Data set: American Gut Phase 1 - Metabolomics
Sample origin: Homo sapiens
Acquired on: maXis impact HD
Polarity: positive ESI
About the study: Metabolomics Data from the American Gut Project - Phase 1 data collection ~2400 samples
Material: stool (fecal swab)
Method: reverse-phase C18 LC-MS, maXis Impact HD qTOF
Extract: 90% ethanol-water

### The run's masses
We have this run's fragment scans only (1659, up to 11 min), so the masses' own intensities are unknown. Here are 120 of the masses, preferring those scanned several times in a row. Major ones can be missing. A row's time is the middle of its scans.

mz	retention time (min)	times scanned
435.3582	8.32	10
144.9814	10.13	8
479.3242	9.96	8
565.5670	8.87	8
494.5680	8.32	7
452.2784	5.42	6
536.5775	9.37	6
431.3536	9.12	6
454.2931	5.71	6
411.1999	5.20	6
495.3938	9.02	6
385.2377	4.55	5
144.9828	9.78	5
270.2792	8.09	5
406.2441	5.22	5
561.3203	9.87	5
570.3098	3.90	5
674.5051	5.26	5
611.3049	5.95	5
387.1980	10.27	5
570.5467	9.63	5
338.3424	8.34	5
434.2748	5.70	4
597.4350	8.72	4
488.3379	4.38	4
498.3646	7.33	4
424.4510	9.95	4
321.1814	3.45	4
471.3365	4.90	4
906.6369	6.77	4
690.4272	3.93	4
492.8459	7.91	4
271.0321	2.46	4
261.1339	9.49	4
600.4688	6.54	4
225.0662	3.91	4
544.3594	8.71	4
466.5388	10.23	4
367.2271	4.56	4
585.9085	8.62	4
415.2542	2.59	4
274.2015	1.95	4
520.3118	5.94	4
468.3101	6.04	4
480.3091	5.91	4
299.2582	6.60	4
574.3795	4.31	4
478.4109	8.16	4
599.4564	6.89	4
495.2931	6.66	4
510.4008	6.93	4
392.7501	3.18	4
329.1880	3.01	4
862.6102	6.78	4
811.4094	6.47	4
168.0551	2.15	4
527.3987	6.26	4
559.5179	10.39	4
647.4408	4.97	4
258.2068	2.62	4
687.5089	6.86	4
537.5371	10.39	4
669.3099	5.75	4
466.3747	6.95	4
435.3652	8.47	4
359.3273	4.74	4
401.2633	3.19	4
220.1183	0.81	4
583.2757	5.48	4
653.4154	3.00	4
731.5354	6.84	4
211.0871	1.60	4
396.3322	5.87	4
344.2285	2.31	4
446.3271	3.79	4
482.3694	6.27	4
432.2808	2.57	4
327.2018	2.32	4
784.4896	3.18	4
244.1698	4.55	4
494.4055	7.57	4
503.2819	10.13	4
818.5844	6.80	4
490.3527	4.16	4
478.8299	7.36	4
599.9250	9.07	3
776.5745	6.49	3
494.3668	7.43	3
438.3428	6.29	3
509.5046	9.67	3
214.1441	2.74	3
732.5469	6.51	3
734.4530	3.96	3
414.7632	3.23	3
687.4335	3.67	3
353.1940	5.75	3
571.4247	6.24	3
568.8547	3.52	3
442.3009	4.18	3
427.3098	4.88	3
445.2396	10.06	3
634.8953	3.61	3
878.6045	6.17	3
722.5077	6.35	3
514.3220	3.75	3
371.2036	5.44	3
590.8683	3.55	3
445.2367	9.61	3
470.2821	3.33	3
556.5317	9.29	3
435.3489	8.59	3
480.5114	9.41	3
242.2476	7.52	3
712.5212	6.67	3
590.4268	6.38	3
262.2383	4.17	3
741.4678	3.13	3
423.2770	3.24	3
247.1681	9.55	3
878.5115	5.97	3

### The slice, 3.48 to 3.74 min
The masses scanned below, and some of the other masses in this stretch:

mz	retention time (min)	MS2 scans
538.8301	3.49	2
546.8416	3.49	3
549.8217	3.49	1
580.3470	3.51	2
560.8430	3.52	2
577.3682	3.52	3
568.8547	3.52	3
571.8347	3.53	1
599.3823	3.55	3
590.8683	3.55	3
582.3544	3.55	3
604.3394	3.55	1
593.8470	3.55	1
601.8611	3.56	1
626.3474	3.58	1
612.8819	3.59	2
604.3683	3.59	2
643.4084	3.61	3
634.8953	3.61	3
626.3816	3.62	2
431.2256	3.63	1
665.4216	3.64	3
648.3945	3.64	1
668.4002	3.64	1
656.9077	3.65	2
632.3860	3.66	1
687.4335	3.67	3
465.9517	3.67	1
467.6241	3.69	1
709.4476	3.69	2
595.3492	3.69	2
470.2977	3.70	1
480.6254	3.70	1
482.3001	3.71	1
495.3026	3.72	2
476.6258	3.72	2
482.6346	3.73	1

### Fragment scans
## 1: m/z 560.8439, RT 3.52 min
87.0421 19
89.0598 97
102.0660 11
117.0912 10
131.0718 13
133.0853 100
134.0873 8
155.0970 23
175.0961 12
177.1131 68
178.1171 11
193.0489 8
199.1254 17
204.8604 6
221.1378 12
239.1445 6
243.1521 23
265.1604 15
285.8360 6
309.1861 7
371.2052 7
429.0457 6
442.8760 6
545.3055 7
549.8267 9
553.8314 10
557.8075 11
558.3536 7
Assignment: Small ions: 117.0912 C6H13O2+, 89.0598 C4H9O2+. Possible markers: 89.0598 (polyethylene glycol unit).

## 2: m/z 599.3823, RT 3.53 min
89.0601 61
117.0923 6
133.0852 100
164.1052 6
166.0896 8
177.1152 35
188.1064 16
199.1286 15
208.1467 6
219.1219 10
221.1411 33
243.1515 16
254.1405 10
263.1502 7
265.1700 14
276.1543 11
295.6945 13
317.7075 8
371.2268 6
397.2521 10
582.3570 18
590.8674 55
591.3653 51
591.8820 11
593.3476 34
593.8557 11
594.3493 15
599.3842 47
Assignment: Neutral losses: NH3 to 582.3570. Small ions: 89.0601 C4H9O2+. Possible markers: 89.0601 (polyethylene glycol unit).

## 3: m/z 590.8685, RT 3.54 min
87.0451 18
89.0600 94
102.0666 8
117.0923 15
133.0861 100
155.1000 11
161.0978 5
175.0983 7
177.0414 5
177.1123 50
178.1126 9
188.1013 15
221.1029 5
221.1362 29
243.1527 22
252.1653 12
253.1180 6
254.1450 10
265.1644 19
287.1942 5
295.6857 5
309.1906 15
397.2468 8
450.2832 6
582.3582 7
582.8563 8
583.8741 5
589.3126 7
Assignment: Small ions: 89.0600 C4H9O2+. Possible markers: 89.0600 (polyethylene glycol unit).

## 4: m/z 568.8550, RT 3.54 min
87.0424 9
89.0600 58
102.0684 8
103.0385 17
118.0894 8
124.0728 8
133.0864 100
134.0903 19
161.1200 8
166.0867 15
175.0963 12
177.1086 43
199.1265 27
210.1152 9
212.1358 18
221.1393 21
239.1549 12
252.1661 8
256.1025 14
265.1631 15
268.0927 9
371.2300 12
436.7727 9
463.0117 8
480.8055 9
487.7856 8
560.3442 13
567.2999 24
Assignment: Small ions: 166.0867 C9H12NO2+, 103.0385 C4H7O3+, 89.0600 C4H9O2+. Possible markers: 89.0600 (polyethylene glycol unit).

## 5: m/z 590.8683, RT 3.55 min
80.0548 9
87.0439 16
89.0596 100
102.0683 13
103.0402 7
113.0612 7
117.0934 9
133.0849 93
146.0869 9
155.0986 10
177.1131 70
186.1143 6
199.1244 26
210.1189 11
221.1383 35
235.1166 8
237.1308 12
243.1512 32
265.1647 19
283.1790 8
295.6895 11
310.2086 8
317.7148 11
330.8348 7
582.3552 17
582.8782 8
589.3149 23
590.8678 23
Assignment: Small ions: 89.0596 C4H9O2+, 87.0439 C4H7O2+. Possible markers: 89.0596 (polyethylene glycol unit).

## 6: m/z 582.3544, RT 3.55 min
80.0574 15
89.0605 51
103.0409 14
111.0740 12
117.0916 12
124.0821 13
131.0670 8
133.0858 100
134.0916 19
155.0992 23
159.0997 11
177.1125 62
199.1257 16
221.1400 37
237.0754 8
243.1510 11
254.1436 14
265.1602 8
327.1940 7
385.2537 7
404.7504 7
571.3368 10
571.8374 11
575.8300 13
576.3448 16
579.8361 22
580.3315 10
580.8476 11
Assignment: Small ions: 117.0916 C6H13O2+, 89.0605 C4H9O2+. Possible markers: 89.0605 (polyethylene glycol unit).

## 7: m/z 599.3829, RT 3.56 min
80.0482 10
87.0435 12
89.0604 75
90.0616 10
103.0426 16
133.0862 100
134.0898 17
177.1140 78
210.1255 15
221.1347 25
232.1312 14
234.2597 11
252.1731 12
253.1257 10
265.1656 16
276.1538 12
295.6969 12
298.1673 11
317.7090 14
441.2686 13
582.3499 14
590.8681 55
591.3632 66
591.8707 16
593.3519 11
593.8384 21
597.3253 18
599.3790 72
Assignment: Small ions: 89.0604 C4H9O2+, 87.0435 C4H7O2+. Possible markers: 89.0604 (polyethylene glycol unit).

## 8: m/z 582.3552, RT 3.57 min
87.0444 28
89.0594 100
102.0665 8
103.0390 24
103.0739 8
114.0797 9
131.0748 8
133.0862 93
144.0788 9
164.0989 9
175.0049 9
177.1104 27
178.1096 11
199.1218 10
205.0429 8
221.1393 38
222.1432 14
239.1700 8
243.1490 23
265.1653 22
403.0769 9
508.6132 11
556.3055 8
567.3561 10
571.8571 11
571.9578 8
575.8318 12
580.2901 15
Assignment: Small ions: 103.0390 C4H7O3+, 89.0594 C4H9O2+, 87.0444 C4H7O2+. Possible markers: 89.0594 (polyethylene glycol unit).

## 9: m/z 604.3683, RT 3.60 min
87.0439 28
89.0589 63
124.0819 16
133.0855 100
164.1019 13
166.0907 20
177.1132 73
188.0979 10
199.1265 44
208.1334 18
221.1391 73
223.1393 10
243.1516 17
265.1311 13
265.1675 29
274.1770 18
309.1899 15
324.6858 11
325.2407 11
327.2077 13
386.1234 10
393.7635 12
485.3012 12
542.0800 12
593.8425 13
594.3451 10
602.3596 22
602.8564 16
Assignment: Best ion formula, uncertain: C30H54NO11+. A better scan would help confirm this.
Peak formulas, by exact mass: 87.0439 C4H7O2+; 89.0589 C4H9O2+; 208.1334 C12H18NO2+; 221.1391 C10H21O5+; 265.1311 C14H19NO4+•; 265.1675 C15H23NO3+•; 309.1899 C14H29O7+; 325.2407 C22H31NO+•

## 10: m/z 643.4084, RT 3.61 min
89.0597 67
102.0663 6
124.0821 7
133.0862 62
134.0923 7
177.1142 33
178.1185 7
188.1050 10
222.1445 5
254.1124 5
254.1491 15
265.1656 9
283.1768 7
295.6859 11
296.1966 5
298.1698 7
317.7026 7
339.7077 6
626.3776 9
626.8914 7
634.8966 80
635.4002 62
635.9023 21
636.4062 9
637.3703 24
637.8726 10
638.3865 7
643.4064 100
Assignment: Best ion formula, uncertain: C34H59O11+. A better scan would help confirm this.

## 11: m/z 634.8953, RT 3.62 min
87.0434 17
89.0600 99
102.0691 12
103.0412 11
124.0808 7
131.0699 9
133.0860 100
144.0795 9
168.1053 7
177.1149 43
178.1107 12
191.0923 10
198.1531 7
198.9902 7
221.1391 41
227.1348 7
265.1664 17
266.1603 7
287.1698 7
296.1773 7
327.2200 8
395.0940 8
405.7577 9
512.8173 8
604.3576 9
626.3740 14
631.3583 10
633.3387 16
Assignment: Small ions: 89.0600 C4H9O2+, 87.0434 C4H7O2+. Possible markers: 89.0600 (polyethylene glycol unit).

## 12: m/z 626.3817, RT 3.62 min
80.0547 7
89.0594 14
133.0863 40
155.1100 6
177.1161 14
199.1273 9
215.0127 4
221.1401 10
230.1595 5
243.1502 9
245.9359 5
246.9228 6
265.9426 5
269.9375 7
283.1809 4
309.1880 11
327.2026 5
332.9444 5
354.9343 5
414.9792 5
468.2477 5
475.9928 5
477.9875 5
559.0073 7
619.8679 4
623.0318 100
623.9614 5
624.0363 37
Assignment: Small ions: 89.0594 C4H9O2+.

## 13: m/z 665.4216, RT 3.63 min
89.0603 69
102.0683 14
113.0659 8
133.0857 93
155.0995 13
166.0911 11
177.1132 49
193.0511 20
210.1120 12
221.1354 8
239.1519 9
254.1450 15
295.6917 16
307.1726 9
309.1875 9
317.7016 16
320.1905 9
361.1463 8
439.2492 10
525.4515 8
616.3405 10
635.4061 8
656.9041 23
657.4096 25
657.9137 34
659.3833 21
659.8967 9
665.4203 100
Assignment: Best ion formula, uncertain: C32H66KO11+. A better scan would help confirm this.

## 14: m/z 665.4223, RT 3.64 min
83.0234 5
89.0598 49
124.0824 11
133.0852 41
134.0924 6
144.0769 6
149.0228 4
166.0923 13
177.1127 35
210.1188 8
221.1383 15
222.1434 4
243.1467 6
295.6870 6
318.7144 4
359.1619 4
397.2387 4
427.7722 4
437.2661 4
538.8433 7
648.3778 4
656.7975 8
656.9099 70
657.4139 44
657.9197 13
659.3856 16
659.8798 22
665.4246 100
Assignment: Best ion formula, uncertain: C32H66KO11+. A better scan would help confirm this.

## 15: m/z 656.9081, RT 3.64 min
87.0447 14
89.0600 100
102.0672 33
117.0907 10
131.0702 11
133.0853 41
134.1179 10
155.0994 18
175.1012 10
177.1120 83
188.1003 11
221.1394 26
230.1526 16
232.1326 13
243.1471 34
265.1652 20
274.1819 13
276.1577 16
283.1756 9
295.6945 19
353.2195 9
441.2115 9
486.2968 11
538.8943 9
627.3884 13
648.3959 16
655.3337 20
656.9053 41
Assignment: Small ions: 134.1179 C6H16NO2+, 131.0702 C6H11O3+, 89.0600 C4H9O2+, 87.0447 C4H7O2+. Possible markers: 89.0600 (polyethylene glycol unit).

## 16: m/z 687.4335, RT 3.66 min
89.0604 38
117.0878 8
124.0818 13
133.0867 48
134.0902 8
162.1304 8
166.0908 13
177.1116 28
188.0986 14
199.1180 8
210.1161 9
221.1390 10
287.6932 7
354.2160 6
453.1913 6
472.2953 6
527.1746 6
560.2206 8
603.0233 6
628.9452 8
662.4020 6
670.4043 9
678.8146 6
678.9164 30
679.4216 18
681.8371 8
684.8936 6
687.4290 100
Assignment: Neutral losses: NH3 to 670.4043. Small ions: 89.0604 C4H9O2+. Possible markers: 89.0604 (polyethylene glycol unit).

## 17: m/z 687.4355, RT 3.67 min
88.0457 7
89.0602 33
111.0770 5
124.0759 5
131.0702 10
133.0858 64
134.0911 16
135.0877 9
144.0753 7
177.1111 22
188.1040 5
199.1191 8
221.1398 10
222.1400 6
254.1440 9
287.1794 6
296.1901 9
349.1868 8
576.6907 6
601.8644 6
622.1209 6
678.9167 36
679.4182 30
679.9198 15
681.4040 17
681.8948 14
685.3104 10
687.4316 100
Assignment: Small ions: 131.0702 C6H11O3+, 124.0759 C7H10NO+, 89.0602 C4H9O2+. Possible markers: 89.0602 (polyethylene glycol unit).

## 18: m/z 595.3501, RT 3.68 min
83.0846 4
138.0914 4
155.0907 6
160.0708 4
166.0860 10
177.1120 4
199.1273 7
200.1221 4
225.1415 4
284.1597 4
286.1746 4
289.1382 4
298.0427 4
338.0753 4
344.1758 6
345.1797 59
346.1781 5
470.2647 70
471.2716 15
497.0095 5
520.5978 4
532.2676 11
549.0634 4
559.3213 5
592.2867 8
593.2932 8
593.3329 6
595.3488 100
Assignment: Best ion formula, uncertain: C33H47N4O6+. Likely class: Tetrapyrroles and derivatives.
Peak formulas, by exact mass: 83.0846 C6H11+; 138.0914 C8H12NO+; 160.0708 C5H10N3O3+; 166.0860 C9H12NO2+; 284.1597 C13H22N3O4+; 286.1746 C13H24N3O4+; 289.1382 C12H21N2O6+; 338.0753 C17H12N3O5+; 344.1758 C22H22N3O+; 345.1797 C19H25N2O4+; 470.2647 C26H36N3O5+; 471.2716 C28H39O6+; 595.3488 precursor

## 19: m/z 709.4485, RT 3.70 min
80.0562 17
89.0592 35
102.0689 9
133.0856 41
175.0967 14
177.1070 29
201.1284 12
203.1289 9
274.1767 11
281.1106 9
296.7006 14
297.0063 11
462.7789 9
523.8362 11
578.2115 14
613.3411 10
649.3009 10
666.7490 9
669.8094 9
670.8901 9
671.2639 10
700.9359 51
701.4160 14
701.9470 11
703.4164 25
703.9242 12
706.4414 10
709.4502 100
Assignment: Best ion formula, uncertain: C34H65N2O13+. Another ion of the same compound would help confirm this.

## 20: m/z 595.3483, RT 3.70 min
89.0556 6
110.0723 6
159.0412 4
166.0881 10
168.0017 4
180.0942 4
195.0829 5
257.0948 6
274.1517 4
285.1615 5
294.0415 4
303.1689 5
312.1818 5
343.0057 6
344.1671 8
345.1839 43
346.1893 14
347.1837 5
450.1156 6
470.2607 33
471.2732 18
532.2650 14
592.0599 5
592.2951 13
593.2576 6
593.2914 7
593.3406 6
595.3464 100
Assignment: Best ion formula, uncertain: C33H47N4O6+.

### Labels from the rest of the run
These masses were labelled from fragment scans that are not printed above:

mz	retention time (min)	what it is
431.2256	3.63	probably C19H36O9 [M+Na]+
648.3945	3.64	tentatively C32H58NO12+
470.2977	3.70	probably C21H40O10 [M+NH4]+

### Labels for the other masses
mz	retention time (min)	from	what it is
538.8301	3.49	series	likely an ethoxylated polymer, one of a series 44.026 Da apart in neutral mass
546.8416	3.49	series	likely an ethoxylated polymer, one of a series 44.026 Da apart in neutral mass
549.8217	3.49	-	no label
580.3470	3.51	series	likely an ethoxylated polymer, one of a series 44.026 Da apart in neutral mass
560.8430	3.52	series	likely an ethoxylated polymer, one of a series 44.026 Da apart in neutral mass
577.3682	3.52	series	likely an ethoxylated polymer, one of a series 44.026 Da apart in neutral mass
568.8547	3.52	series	likely an ethoxylated polymer, one of a series 44.026 Da apart in neutral mass
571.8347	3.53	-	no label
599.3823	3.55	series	likely an ethoxylated polymer, one of a series 44.026 Da apart in neutral mass
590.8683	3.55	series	likely an ethoxylated polymer, one of a series 44.026 Da apart in neutral mass
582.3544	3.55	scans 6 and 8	no label
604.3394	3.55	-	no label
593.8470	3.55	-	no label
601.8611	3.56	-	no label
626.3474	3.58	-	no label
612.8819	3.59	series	likely an ethoxylated polymer, one of a series 44.026 Da apart in neutral mass
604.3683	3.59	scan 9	tentatively C30H54NO11+
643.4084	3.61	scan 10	tentatively C34H59O11+, in a PEG-type series, so probably a contaminant
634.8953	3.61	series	likely an ethoxylated polymer, one of a series 44.026 Da apart in neutral mass
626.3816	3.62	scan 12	no label
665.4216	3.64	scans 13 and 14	tentatively C32H66KO11+
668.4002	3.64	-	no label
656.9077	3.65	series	likely an ethoxylated polymer, one of a series 44.026 Da apart in neutral mass
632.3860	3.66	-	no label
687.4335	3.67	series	likely an ethoxylated polymer, one of a series 44.026 Da apart in neutral mass
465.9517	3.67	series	likely an ethoxylated polymer, one of a series 44.026 Da apart in neutral mass
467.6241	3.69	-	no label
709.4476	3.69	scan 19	tentatively C34H65N2O13+
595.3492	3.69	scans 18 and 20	tentatively C33H47N4O6+
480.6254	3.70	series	likely an ethoxylated polymer, one of a series 44.026 Da apart in neutral mass
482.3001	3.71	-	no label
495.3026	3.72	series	likely an ethoxylated polymer, one of a series 44.026 Da apart in neutral mass
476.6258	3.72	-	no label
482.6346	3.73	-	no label